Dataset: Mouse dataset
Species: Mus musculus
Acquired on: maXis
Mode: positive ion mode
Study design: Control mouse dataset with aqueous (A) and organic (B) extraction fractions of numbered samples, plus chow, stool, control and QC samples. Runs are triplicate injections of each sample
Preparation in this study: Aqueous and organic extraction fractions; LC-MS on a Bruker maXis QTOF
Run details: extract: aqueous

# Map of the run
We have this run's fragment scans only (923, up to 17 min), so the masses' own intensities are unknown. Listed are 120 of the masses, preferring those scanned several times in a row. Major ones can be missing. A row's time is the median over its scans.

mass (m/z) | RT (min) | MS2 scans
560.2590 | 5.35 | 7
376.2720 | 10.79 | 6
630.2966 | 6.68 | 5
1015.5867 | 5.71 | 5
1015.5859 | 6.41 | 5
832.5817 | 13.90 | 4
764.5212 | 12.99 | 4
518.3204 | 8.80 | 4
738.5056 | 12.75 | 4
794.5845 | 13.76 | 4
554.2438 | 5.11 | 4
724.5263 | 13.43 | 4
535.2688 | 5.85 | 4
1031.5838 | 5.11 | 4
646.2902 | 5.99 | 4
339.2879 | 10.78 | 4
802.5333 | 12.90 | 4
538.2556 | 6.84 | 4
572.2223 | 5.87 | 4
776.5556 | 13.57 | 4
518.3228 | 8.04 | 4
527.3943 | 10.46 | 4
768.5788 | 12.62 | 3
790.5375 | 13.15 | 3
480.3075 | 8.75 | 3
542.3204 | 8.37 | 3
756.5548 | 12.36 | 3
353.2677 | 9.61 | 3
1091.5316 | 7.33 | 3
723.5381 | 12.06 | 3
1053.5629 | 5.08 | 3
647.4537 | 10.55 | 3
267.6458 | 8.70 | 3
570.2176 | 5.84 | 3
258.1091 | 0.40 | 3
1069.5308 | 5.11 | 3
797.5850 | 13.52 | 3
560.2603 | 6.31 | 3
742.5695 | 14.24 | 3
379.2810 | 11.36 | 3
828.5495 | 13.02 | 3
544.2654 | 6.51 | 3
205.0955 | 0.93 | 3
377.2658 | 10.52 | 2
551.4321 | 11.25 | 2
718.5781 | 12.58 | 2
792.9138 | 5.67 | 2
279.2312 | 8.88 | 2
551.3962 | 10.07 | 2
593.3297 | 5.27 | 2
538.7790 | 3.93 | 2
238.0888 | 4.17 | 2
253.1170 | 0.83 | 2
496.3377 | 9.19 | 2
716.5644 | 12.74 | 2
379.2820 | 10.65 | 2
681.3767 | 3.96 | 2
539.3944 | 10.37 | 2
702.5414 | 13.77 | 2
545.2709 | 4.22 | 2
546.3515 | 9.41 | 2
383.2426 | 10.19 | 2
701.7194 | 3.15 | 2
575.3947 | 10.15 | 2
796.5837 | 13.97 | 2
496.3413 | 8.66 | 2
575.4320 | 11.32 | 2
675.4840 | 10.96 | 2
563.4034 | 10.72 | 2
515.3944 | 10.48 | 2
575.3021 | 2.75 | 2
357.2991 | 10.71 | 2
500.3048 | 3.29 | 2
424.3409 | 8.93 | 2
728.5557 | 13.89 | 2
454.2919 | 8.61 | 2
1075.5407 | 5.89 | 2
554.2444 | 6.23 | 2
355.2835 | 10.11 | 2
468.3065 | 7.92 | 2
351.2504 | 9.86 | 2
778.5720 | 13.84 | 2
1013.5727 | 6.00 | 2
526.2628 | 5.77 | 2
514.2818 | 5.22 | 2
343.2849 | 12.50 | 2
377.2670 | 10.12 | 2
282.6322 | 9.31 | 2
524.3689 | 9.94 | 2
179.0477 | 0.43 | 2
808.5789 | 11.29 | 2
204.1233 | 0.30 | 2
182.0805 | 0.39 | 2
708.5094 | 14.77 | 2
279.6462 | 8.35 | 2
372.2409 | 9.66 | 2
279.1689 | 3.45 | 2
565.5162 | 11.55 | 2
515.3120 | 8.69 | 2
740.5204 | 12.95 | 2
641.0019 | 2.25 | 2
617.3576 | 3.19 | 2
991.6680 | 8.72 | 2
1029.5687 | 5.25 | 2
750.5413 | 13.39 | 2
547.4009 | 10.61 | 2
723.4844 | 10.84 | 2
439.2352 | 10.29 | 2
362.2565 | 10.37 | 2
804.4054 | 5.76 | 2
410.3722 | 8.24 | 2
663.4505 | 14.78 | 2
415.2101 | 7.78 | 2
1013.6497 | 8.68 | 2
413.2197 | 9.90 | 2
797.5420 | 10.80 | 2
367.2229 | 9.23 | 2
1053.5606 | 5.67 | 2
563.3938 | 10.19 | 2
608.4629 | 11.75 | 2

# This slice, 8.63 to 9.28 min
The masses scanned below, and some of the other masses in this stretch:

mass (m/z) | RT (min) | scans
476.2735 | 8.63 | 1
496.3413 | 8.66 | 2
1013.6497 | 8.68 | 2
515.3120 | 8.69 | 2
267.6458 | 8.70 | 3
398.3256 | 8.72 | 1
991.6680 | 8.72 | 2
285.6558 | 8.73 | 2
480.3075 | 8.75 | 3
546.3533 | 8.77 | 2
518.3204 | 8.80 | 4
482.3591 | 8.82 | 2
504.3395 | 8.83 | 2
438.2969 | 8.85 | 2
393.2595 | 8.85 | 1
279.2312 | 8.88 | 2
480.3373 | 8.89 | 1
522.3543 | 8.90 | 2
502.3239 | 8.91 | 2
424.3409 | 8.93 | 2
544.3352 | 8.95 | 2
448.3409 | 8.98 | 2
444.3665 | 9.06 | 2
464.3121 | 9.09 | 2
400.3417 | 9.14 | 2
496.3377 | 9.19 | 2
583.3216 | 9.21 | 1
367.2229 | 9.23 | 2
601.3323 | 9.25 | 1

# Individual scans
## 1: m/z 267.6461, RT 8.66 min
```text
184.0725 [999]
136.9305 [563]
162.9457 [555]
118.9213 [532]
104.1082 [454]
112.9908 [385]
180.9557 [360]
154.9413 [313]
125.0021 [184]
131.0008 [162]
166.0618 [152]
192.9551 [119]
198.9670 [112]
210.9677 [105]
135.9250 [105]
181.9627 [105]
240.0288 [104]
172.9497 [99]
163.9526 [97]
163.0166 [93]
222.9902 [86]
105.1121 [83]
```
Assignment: Likely inorganic or metal-containing ion. A better scan would help confirm this. Confidence 0.73.

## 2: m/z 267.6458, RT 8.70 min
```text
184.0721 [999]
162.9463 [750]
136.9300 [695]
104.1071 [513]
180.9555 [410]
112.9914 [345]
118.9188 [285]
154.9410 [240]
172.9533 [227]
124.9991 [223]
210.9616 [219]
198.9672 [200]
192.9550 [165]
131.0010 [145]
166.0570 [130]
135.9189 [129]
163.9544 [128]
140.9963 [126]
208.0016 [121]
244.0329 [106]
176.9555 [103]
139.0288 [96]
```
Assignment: Likely inorganic or metal-containing ion. A better scan would help confirm this. Confidence 0.72.

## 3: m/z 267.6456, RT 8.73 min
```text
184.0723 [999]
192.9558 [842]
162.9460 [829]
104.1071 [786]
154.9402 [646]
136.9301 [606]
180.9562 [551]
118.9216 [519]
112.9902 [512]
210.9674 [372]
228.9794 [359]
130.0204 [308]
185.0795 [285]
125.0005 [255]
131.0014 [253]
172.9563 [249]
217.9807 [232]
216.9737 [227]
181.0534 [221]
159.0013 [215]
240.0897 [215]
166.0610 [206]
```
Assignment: Likely inorganic or metal-containing ion. A better scan would help confirm this. Confidence 0.68.

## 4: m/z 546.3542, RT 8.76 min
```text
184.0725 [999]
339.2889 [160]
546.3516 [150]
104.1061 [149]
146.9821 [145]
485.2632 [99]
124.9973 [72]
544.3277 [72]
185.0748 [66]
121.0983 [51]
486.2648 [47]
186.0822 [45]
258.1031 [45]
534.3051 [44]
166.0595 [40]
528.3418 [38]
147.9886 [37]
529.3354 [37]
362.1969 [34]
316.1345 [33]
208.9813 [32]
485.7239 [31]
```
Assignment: Probably LPC 20:3, C28H52NO7P, as [M+H]+. A better scan would help confirm this. Confidence 0.71.
Peak formulas, by exact mass:
  546.3516: C28H53NO7P+ (precursor)
  339.2889: C21H39O3+
  184.0725: C5H15NO4P+
  104.1061: C5H14NO+

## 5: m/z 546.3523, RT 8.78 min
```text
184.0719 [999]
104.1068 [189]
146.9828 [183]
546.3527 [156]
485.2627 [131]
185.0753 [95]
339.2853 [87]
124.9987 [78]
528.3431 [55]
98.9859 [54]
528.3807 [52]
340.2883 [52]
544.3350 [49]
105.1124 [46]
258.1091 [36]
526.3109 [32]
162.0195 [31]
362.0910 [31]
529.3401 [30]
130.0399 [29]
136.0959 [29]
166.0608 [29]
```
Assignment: Tentatively the lipid LPC 20:3 (C28H52NO7P, [M+H]+). Confidence 0.69.
Peak formulas, by exact mass:
  546.3527: C28H53NO7P+ (precursor)
  528.3431: C28H51NO6P+ (H2O lost)
  184.0719: C5H15NO4P+
  146.9828: C4H4O4P+
  124.9987: C2H6O4P+
  104.1068: C5H14NO+

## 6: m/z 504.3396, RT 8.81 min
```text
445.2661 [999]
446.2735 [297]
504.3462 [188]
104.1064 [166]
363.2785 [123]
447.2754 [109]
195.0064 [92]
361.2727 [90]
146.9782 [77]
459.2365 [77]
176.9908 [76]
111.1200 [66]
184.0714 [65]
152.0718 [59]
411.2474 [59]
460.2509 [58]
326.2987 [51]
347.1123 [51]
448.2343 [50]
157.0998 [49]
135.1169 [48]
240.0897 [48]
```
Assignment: Tentatively the lipid LPC O-16:0 (C24H52NO6P, [M+Na]+). Confidence 0.56.
Peak formulas, by exact mass:
  504.3462: C24H52NNaO6P+ (precursor)
  445.2661: C21H43NaO6P+ (C3H9N lost)
  361.2727: C23H37O3+
  176.9908: C3H7NaO5P+
  157.0998: C12H13+
  135.1169: C10H15+
  104.1064: C5H14NO+

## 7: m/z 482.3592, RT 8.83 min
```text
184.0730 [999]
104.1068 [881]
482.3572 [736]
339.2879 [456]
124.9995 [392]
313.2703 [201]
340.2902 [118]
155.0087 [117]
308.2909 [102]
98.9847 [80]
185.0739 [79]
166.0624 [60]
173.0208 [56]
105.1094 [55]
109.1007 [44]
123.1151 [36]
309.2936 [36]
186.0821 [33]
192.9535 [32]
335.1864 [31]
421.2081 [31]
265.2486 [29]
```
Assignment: Elutes with scan 6, and the two masses fit one molecule, C24H52NO6P, as [M+Na]+ there and [M+H]+ here. Probably LPC O-16:0, C24H52NO6P, as [M+H]+. Confidence 0.72.
Peak formulas, by exact mass:
  482.3572: C24H53NO6P+ (precursor)
  339.2879: C21H39O3+
  184.0730: C5H15NO4P+
  173.0208: C3H10O6P+
  166.0624: C5H13NO3P+
  124.9995: C2H6O4P+
  109.1007: C8H13+
  104.1068: C5H14NO+
  98.9847: H4O4P+

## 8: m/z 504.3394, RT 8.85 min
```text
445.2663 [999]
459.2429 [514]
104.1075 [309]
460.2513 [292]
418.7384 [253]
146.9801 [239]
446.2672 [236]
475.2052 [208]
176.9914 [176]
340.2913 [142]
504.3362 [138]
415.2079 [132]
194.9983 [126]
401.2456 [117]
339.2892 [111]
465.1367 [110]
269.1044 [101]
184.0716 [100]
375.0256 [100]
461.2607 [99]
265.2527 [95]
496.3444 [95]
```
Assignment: Comes out with scan 7, and the two masses fit one molecule, C24H52NO6P, as [M+H]+ there and [M+Na]+ here. The ion is then C24H52NNaO6P+.

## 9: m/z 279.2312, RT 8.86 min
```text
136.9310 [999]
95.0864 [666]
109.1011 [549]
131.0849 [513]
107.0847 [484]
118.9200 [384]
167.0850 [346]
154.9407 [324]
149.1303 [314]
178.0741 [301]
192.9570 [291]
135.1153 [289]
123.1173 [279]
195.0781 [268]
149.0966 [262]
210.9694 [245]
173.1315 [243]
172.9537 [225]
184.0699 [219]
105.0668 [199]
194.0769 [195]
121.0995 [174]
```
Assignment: Composition C18H31O2+; not identified further. Much of the strong signal is not assigned to this ion.

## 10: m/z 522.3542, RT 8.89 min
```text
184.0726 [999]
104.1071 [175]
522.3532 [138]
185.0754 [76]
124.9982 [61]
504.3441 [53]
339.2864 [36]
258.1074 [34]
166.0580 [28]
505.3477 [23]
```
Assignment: Lipid: LPC 18:1 (C26H52NO7P, [M+H]+).
Peak formulas, by exact mass:
  522.3532: C26H53NO7P+ (precursor)
  504.3441: C26H51NO6P+ (H2O lost)
  184.0726: C5H15NO4P+
  104.1071: C5H14NO+

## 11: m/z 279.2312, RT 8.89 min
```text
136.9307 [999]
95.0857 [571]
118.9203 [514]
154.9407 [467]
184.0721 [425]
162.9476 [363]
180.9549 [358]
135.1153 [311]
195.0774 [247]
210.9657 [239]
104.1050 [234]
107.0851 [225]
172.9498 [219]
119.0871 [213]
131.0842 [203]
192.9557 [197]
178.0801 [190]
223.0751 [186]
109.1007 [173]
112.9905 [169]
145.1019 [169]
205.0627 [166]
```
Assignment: By mass alone: 109.1007 C8H13+, 107.0851 C8H11+, 95.0857 C7H11+.

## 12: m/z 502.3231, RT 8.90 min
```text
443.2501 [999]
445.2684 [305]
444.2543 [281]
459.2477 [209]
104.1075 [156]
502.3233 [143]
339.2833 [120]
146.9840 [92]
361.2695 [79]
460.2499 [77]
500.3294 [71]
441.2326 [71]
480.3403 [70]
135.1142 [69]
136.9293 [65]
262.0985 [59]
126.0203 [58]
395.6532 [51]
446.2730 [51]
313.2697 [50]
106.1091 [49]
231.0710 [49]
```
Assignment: Tentatively the lipid LPC O-16:1 (C24H50NO6P, [M+Na]+). Confidence 0.59.
Peak formulas, by exact mass:
  502.3233: C24H50NNaO6P+ (precursor)
  445.2684: C21H43NaO6P+ (C3H7N lost)
  443.2501: C21H41NaO6P+ (C3H9N lost)
  146.9840: C4H4O4P+
  104.1075: C5H14NO+

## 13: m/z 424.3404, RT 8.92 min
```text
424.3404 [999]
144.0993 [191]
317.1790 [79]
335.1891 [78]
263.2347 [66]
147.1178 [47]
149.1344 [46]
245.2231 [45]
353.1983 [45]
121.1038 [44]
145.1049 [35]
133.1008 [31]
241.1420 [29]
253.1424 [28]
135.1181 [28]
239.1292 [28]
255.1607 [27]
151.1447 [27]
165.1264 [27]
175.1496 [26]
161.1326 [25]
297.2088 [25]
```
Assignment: Best ion formula, uncertain: C25H46NO4+.

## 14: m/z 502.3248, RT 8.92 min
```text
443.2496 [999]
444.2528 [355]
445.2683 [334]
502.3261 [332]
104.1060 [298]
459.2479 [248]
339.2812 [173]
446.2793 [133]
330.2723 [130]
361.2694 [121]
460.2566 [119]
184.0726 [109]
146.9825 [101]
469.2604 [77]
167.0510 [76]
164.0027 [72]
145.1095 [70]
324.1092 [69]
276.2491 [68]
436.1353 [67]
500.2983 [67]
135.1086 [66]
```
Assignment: Tentatively the lipid LPC O-16:1 (C24H50NO6P, [M+Na]+). Confidence 0.59.
Peak formulas, by exact mass:
  502.3261: C24H50NNaO6P+ (precursor)
  445.2683: C21H43NaO6P+ (C3H7N lost)
  443.2496: C21H41NaO6P+ (C3H9N lost)
  104.1060: C5H14NO+

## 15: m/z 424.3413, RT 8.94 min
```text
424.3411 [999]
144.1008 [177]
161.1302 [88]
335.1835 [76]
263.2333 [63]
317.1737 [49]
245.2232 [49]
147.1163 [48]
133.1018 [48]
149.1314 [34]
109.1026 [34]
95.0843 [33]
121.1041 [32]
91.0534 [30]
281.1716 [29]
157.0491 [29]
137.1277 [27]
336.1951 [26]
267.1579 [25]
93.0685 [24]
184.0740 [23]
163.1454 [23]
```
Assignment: Best ion formula, uncertain: C25H46NO4+. A better scan would help confirm this.

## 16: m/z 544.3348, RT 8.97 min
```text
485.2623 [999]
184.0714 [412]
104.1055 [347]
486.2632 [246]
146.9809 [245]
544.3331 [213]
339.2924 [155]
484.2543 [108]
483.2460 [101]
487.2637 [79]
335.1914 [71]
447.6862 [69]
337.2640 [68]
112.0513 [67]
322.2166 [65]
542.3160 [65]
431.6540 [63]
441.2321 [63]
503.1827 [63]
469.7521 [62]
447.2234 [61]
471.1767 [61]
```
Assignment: Comes out with scan 10, and the two masses fit one molecule, C26H52NO7P, as [M+H]+ there and [M+Na]+ here. That would make the ion C26H52NNaO7P+.
Peak formulas, by exact mass:
  544.3331: C26H52NNaO7P+ (precursor)
  485.2623: C23H43NaO7P+ (C3H9N lost)
  339.2924: C24H37N+•
  146.9809: C2H5NaO4P+

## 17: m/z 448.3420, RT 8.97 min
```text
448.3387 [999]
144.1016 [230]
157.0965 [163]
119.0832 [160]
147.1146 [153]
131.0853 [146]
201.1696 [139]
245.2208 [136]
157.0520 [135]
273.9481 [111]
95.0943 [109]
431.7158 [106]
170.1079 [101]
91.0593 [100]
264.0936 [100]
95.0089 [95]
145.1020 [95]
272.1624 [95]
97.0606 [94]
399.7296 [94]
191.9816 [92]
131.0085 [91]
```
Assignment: Best ion formula, uncertain: C27H46NO4+.

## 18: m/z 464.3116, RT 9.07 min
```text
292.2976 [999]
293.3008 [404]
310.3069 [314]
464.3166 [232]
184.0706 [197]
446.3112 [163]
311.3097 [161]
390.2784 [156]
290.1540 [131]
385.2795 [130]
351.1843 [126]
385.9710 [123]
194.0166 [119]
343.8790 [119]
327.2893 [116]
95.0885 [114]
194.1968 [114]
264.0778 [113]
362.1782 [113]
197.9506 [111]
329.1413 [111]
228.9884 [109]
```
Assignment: Composition C23H47NO6P+; not identified further. A better scan would help confirm this.

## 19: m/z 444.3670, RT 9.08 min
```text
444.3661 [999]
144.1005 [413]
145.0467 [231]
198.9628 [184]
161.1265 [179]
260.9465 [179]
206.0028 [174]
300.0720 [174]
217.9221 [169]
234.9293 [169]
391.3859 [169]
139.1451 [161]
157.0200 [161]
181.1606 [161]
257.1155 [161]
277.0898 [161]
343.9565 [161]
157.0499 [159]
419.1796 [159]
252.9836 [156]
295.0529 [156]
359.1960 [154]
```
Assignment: Best ion formula, uncertain: C25H50NO5+. Much of the strong signal is not assigned to this ion.

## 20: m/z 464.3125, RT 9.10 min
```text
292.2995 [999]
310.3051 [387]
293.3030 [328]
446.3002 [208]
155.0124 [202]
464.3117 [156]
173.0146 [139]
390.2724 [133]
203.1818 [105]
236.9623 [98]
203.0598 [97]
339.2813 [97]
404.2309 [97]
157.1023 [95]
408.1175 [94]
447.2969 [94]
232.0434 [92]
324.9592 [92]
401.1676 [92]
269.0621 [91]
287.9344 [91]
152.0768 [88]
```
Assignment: Tentatively the lipid LPE O-18:2 (C23H46NO6P, [M+H]+). Confidence 0.59.
Peak formulas, by exact mass:
  464.3117: C23H47NO6P+ (precursor)
  446.3002: C23H45NO5P+ (H2O lost)
  292.2995: C20H38N+

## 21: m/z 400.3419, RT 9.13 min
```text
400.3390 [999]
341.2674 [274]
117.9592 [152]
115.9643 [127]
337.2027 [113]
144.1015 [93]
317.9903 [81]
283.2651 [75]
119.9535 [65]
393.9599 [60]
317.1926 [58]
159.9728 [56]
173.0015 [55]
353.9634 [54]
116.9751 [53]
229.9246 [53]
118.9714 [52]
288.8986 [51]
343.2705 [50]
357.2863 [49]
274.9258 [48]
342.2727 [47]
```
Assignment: Best ion formula, uncertain: C23H46NO4+.

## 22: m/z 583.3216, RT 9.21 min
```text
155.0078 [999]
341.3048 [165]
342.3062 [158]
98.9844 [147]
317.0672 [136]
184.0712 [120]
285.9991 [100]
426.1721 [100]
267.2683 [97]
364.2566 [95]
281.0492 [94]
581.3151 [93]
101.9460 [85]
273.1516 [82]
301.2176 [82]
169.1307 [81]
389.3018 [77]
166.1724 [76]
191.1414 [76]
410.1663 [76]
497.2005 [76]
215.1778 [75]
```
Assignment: Best ion formula, uncertain: C27H52O11P+. A better scan would help confirm this. Much of the strong signal is not assigned to this ion.

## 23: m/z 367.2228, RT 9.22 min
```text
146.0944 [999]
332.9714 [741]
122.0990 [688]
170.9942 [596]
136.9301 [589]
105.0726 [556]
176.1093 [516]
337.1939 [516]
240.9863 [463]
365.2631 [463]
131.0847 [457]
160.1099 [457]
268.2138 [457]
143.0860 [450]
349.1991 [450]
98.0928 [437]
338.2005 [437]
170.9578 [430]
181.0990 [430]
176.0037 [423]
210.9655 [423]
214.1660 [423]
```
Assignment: Best ion formula, uncertain: C24H31O3+. A better scan would help confirm this. Much of the strong signal is not assigned to this ion.

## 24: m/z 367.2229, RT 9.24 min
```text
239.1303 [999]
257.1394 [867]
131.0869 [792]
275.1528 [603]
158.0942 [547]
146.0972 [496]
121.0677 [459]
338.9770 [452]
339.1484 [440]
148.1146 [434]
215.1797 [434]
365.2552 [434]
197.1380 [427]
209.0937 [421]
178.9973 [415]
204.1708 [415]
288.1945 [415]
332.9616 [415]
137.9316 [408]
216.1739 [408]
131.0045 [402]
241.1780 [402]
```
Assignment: Best ion formula, uncertain: C24H31O3+. A better scan would help confirm this. Much of the strong signal is not assigned to this ion.

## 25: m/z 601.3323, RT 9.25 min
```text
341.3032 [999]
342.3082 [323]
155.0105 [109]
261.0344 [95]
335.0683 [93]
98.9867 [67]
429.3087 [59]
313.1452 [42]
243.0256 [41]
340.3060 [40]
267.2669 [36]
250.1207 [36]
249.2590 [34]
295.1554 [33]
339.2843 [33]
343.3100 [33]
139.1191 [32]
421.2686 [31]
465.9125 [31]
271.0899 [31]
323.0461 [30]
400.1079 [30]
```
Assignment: Probably LPI 18:0, C27H53O12P, as [M+H]+. Confidence 0.76.
Peak formulas, by exact mass:
  429.3087: C24H46O4P+
  341.3032: C21H41O3+
  243.0256: C6H12O8P+
  155.0105: C3H8O5P+

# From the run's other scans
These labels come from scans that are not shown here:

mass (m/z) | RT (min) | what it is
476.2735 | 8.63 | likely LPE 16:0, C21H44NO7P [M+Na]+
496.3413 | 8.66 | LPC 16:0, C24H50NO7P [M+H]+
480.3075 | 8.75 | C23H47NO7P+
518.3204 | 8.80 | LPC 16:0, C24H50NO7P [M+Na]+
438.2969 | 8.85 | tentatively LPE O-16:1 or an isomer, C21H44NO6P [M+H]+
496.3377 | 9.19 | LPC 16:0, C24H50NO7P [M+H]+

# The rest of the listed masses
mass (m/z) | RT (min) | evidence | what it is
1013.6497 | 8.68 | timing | probably [2M+Na]+ of the molecule that gives 496.3413 (LPC 16:0)
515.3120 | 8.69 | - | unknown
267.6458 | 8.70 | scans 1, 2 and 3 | probably an inorganic or metal-containing ion
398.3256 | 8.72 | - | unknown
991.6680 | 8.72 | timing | probably [2M+H]+ of the molecule that gives 496.3413 (LPC 16:0)
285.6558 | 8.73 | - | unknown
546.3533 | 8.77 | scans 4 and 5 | likely LPC 20:3, C28H52NO7P [M+H]+
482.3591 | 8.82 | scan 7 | likely LPC O-16:0, C24H52NO6P [M+H]+
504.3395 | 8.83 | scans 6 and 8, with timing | probably [M+Na]+ of the molecule that gives 482.3591 (likely LPC O-16:0)
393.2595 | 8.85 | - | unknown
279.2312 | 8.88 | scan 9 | probably C18H31O2+ (the spectrum may be mixed)
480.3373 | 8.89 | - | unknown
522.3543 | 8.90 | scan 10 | LPC 18:1, C26H52NO7P [M+H]+
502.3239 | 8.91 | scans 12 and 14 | tentatively LPC O-16:1, C24H50NO6P [M+Na]+
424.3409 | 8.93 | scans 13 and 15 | tentatively C25H46NO4+
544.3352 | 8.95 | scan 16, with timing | probably [M+Na]+ of the molecule that gives 522.3543 (LPC 18:1)
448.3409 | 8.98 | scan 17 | tentatively C27H46NO4+
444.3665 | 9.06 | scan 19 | tentatively C25H50NO5+ (the spectrum may be mixed)
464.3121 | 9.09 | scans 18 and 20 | tentatively LPE O-18:2, C23H46NO6P [M+H]+
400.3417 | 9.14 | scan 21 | tentatively C23H46NO4+
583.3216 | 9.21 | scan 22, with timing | probably [M+H-H2O]+ of the molecule that gives 601.3323 (likely LPI 18:0)
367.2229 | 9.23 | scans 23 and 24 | tentatively C24H31O3+ (the spectrum may be mixed)
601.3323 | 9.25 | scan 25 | likely LPI 18:0, C27H53O12P [M+H]+

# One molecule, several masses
- At 8.66 min, 3 masses probably come from one molecule, LPC 16:0 (C24H50NO7P): 496.3413 [M+H]+, 991.6680 [2M+H]+ and 1013.6497 [2M+Na]+.
- At 8.82 min, 2 masses probably come from one molecule, likely LPC O-16:0 (C24H52NO6P): 482.3591 [M+H]+ and 504.3395 [M+Na]+.
- At 8.90 min, 2 masses probably come from one molecule, LPC 18:1 (C26H52NO7P): 522.3543 [M+H]+ and 544.3352 [M+Na]+.
- At 9.25 min, 2 masses probably come from one molecule, likely LPI 18:0 (C27H53O12P): 601.3323 [M+H]+ and 583.3216 [M+H-H2O]+.